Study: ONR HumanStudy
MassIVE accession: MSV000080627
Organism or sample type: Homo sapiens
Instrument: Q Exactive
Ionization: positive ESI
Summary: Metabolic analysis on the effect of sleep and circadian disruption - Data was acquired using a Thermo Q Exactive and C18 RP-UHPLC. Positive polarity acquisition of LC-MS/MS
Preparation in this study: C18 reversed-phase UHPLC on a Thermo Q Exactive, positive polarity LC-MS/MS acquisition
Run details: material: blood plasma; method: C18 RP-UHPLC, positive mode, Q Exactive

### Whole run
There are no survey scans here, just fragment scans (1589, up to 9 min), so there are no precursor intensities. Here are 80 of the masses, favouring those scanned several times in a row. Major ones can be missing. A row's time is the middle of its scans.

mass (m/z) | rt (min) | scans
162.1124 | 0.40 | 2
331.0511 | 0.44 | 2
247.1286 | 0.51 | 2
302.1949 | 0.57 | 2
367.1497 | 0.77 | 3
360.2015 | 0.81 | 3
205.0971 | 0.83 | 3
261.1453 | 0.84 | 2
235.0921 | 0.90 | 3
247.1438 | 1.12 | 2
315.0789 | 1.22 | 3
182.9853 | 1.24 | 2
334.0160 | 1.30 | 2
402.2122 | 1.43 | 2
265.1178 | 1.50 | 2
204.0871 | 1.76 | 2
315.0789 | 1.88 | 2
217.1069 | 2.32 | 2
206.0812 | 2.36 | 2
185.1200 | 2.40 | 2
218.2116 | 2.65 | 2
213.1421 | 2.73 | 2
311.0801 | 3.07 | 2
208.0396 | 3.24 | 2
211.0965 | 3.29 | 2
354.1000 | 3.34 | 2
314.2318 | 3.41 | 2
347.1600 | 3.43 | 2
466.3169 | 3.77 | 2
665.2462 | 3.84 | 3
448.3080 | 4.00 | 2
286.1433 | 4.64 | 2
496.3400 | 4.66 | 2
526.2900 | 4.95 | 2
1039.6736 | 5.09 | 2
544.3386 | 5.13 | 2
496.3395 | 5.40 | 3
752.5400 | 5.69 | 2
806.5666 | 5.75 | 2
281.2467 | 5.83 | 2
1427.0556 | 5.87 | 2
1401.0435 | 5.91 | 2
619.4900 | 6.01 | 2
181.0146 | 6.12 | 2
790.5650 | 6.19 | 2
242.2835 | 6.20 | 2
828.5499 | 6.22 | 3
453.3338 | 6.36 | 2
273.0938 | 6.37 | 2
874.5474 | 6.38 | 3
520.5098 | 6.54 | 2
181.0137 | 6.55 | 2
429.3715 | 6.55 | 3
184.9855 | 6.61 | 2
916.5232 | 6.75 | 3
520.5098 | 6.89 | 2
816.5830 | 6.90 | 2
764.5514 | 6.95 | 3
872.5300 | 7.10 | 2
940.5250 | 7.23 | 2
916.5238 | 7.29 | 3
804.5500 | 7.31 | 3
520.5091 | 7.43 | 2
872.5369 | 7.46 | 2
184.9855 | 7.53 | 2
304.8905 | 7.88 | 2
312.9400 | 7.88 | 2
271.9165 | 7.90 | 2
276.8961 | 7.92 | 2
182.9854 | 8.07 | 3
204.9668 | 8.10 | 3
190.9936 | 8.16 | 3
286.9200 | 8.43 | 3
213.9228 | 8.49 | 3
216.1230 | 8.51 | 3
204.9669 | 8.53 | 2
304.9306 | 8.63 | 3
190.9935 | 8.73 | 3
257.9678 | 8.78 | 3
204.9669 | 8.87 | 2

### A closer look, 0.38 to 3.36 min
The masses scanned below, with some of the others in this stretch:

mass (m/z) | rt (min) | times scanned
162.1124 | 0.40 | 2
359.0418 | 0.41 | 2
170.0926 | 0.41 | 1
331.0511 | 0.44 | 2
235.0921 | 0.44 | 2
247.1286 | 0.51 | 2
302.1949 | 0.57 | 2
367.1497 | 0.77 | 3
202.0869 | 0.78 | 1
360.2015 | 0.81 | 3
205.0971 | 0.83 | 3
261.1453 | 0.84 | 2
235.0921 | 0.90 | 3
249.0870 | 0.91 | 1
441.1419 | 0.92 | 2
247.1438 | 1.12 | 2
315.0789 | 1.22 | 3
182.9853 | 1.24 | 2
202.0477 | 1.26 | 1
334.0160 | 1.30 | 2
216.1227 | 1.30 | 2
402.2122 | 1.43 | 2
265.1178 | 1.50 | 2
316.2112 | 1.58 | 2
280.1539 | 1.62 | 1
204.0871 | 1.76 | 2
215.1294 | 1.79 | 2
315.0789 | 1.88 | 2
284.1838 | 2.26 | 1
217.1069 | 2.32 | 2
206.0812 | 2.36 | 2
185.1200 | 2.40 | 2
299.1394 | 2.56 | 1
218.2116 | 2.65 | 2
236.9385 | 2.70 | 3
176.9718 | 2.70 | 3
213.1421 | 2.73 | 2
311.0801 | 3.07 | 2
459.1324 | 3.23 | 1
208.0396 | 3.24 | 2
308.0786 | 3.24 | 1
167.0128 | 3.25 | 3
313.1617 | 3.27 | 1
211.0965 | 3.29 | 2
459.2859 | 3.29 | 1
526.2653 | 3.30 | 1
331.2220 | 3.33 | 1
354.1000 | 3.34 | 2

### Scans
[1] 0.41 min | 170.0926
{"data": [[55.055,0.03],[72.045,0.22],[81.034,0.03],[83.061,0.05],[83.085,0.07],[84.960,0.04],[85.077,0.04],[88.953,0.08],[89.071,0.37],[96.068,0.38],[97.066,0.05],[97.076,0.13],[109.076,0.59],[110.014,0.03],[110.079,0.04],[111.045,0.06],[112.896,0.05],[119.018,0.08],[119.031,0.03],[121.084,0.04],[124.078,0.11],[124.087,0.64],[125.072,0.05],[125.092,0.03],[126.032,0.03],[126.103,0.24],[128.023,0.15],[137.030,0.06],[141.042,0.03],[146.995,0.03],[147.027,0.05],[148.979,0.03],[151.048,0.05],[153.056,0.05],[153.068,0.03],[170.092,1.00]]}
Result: Formula C7H11N3O2, ion [M+H]+. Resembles 3-methylhistidine (Cn1cncc1CC(N)C(=O)O) but not peak for peak; possibly an isomer. Ambiguous: 1-Methyl-L-histidine (Cn1cnc(CC(N)C(=O)O)c1) fits too.
Assigned peaks: m/z 170.092 precursor; m/z 126.103 C6H12N3+; m/z 124.087 C6H10N3+; m/z 109.076 C6H9N2+; m/z 97.076 C5H9N2+; m/z 85.077 C4H9N2+; m/z 83.061 C4H7N2+

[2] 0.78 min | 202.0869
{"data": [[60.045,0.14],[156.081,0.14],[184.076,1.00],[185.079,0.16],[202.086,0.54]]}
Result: Level 4: C12H12NO2+.
Assigned peaks: m/z 202.086 precursor; m/z 184.076 C12H10NO+; m/z 156.081 C11H10N+; m/z 60.045 C2H6NO+

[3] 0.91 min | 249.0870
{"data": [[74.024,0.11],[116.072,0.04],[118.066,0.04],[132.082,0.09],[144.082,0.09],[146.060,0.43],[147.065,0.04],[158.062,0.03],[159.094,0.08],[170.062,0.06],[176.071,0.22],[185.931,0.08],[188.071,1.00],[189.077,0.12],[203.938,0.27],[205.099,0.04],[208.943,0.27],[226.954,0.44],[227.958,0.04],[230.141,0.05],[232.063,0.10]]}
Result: Likely formula C12H12N2O4 ([M+H]+, ion C12H13N2O4+).
Structure candidates for C12H12N2O4 [M+H]+, most likely first: 0.38 2-(carboxyamino)-3-(1H-indol-3-yl)propanoic acid, O=C(O)NC(Cc1c[nH]c2ccccc12)C(=O)O; 0.35 3-(2-amino-2-carboxyethyl)indole-1-carboxylic acid, NC(Cc1cn(C(=O)O)c2ccccc12)C(=O)O; 0.27 something else
Assigned peaks: m/z 188.071 C11H10NO2+; m/z 176.071 C10H10NO2+; m/z 146.060 C9H8NO+; m/z 118.066 C8H8N+; m/z 74.024 C2H4NO2+

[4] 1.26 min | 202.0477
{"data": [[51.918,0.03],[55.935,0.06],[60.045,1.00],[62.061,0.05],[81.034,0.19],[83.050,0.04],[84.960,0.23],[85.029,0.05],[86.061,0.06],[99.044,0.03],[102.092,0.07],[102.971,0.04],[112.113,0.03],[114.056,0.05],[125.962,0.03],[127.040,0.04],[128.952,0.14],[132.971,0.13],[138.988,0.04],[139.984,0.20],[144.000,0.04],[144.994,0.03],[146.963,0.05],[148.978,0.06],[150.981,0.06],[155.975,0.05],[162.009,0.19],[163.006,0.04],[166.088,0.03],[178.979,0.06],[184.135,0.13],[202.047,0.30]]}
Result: Likely formula C9H9NO3 ([M+Na]+, ion C9H9NNaO3+). This ion alone may not settle the call.
Assigned peaks: m/z 202.047 precursor; m/z 114.056 C5H8NO2+; m/z 85.029 C4H5O2+; m/z 81.034 C5H5O+; m/z 60.045 C2H6NO+

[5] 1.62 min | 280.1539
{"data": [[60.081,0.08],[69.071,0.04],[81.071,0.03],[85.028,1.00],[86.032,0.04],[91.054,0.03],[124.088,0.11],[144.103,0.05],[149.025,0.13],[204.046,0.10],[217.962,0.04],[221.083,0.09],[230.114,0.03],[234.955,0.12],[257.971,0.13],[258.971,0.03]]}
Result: Composition C15H22NO4+; not identified further.
Assigned peaks: m/z 85.028 C4H5O2+; m/z 69.071 C5H9+; m/z 60.081 C3H10N+

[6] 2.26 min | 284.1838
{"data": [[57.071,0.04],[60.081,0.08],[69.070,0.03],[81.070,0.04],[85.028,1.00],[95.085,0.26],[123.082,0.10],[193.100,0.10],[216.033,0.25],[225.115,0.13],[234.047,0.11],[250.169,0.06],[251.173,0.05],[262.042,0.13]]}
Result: Composition C15H26NO4+; not identified further.
Assigned peaks: m/z 95.085 C7H11+; m/z 85.028 C4H5O2+; m/z 81.070 C6H9+; m/z 60.081 C3H10N+

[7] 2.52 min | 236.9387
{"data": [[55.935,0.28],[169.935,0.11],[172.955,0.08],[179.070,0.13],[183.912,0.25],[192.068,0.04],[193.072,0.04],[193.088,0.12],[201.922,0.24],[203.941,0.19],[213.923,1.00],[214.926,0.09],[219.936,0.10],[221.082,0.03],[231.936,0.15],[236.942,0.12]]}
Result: Likely inorganic or metal-containing ion.

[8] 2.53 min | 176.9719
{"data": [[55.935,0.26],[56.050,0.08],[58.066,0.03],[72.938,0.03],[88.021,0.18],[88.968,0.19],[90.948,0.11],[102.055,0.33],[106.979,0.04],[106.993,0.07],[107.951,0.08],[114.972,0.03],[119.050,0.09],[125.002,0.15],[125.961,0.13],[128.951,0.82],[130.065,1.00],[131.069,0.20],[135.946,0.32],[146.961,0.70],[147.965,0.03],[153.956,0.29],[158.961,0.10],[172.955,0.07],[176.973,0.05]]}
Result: Likely inorganic or metal-containing ion.

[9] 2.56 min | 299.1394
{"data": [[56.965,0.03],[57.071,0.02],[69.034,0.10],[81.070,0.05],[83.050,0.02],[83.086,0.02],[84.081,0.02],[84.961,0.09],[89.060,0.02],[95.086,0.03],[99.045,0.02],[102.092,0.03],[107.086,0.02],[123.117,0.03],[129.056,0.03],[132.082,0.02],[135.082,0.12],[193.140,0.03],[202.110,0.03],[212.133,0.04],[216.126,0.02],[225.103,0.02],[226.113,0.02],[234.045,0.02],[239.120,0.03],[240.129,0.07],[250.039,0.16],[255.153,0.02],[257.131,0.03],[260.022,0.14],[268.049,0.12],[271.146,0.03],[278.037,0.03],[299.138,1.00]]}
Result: Likely metal adduct ion.

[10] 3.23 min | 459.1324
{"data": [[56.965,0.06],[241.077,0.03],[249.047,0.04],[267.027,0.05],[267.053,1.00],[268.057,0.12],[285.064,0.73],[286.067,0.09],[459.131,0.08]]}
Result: Tentative formulas, best first: C21H23N4O6S+, score 0.14.

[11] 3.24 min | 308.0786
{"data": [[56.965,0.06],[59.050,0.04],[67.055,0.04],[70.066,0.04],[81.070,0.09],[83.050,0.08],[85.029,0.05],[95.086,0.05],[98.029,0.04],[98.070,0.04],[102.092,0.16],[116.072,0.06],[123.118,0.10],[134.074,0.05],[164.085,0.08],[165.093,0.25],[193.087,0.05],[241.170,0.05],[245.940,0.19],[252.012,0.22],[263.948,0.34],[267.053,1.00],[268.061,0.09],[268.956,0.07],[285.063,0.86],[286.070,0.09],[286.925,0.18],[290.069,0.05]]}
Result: Fragments with one fitting formula: 102.092 C5H12NO+, 83.050 C5H7O+, 81.070 C6H9+.

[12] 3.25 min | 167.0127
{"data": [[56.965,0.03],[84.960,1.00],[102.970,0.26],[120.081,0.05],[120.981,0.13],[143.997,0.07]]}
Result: Likely inorganic or metal-containing ion.

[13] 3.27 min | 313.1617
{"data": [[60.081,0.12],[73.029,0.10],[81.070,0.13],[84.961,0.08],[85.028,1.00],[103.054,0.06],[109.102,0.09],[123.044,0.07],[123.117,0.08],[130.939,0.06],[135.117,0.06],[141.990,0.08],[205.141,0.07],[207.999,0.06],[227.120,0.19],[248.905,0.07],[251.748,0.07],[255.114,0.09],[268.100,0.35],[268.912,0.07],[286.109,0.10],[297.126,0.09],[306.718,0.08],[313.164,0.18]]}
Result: Fragments with one fitting formula: 135.117 C10H15+, 123.117 C9H15+, 109.102 C8H13+, 103.054 C8H7+, 85.028 C4H5O2+, 81.070 C6H9+, 73.029 C3H5O2+, 60.081 C3H10N+. Often a marker: 85.028 (the acylcarnitine marker); isomers are possible.

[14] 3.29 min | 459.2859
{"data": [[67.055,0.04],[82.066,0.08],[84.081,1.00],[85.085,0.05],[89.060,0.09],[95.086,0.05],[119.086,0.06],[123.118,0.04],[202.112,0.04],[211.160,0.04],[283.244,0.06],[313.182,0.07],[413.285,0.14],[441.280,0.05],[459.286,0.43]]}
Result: Fragments with one fitting formula: 119.086 C9H11+, 95.086 C7H11+, 89.060 C4H9O2+, 84.081 C5H10N+, 82.066 C5H8N+. Often a marker: 84.081 (lysine or pipecolate immonium); isomers are possible.

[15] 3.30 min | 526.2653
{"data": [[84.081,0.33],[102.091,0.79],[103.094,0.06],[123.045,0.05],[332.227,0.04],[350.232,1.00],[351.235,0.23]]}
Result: Precursor loses C6H8O6 to 350.232. Fragments with one fitting formula: 84.081 C5H10N+. Often a marker: 84.081 (lysine or pipecolate immonium); isomers are possible.

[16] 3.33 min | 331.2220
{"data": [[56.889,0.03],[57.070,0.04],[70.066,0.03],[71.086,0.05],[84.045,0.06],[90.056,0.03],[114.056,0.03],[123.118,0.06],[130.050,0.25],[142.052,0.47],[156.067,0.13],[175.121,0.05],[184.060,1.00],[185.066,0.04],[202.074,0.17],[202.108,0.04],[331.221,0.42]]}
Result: Likely formula C16H30N2O5 ([M+H]+, ion C16H31N2O5+).

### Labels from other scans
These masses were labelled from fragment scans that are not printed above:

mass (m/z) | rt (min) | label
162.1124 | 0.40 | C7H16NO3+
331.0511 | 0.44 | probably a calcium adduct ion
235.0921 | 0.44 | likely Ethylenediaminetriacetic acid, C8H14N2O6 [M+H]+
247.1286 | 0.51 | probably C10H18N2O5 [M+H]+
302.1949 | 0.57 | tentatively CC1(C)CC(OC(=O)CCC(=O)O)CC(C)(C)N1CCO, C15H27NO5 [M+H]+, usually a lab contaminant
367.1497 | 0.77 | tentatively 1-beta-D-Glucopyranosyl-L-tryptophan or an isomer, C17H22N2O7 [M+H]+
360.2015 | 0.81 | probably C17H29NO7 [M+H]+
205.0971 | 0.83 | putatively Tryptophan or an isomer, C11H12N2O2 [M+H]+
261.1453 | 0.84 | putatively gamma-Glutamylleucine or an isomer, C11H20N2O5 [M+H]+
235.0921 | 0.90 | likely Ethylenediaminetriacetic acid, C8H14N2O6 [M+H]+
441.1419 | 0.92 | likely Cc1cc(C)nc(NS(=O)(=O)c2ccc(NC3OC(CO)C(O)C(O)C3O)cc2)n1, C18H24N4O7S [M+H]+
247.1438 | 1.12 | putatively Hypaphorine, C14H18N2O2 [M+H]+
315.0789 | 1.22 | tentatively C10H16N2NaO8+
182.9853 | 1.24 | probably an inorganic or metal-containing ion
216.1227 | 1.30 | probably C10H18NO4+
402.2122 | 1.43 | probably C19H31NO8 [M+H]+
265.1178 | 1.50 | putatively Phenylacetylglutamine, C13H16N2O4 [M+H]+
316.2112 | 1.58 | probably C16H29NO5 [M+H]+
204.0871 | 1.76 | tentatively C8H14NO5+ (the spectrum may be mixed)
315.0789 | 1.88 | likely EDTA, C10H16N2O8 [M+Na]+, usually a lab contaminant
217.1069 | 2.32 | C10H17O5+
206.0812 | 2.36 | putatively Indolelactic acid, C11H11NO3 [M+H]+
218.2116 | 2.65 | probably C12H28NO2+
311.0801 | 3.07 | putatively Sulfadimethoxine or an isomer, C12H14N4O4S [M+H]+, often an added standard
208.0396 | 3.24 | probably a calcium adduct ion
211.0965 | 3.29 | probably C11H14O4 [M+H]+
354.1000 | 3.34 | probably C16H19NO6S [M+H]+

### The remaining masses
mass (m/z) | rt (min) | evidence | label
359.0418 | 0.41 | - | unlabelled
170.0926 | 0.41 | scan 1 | tentatively 3-methylhistidine or an isomer, C7H11N3O2 [M+H]+
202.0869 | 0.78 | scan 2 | C12H12NO2+
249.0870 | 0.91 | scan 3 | probably C12H12N2O4 [M+H]+
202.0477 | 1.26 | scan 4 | probably C9H9NO3 [M+Na]+
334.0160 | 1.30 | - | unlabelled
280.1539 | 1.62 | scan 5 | C15H22NO4+
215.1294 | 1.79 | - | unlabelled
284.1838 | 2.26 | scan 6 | C15H26NO4+
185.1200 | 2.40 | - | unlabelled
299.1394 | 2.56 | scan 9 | probably a metal adduct ion
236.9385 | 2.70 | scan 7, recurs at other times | probably an inorganic or metal-containing ion (perhaps background, or a peak's tail)
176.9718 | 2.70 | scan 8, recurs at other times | probably an inorganic or metal-containing ion (perhaps background, or a peak's tail)
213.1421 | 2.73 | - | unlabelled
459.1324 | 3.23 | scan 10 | unlabelled
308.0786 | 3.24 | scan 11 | unlabelled
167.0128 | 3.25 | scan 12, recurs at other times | probably an inorganic or metal-containing ion (perhaps background, or a peak's tail)
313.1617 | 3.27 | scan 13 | unlabelled
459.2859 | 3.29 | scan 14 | unlabelled
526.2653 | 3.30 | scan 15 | unlabelled
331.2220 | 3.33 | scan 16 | probably C16H30N2O5 [M+H]+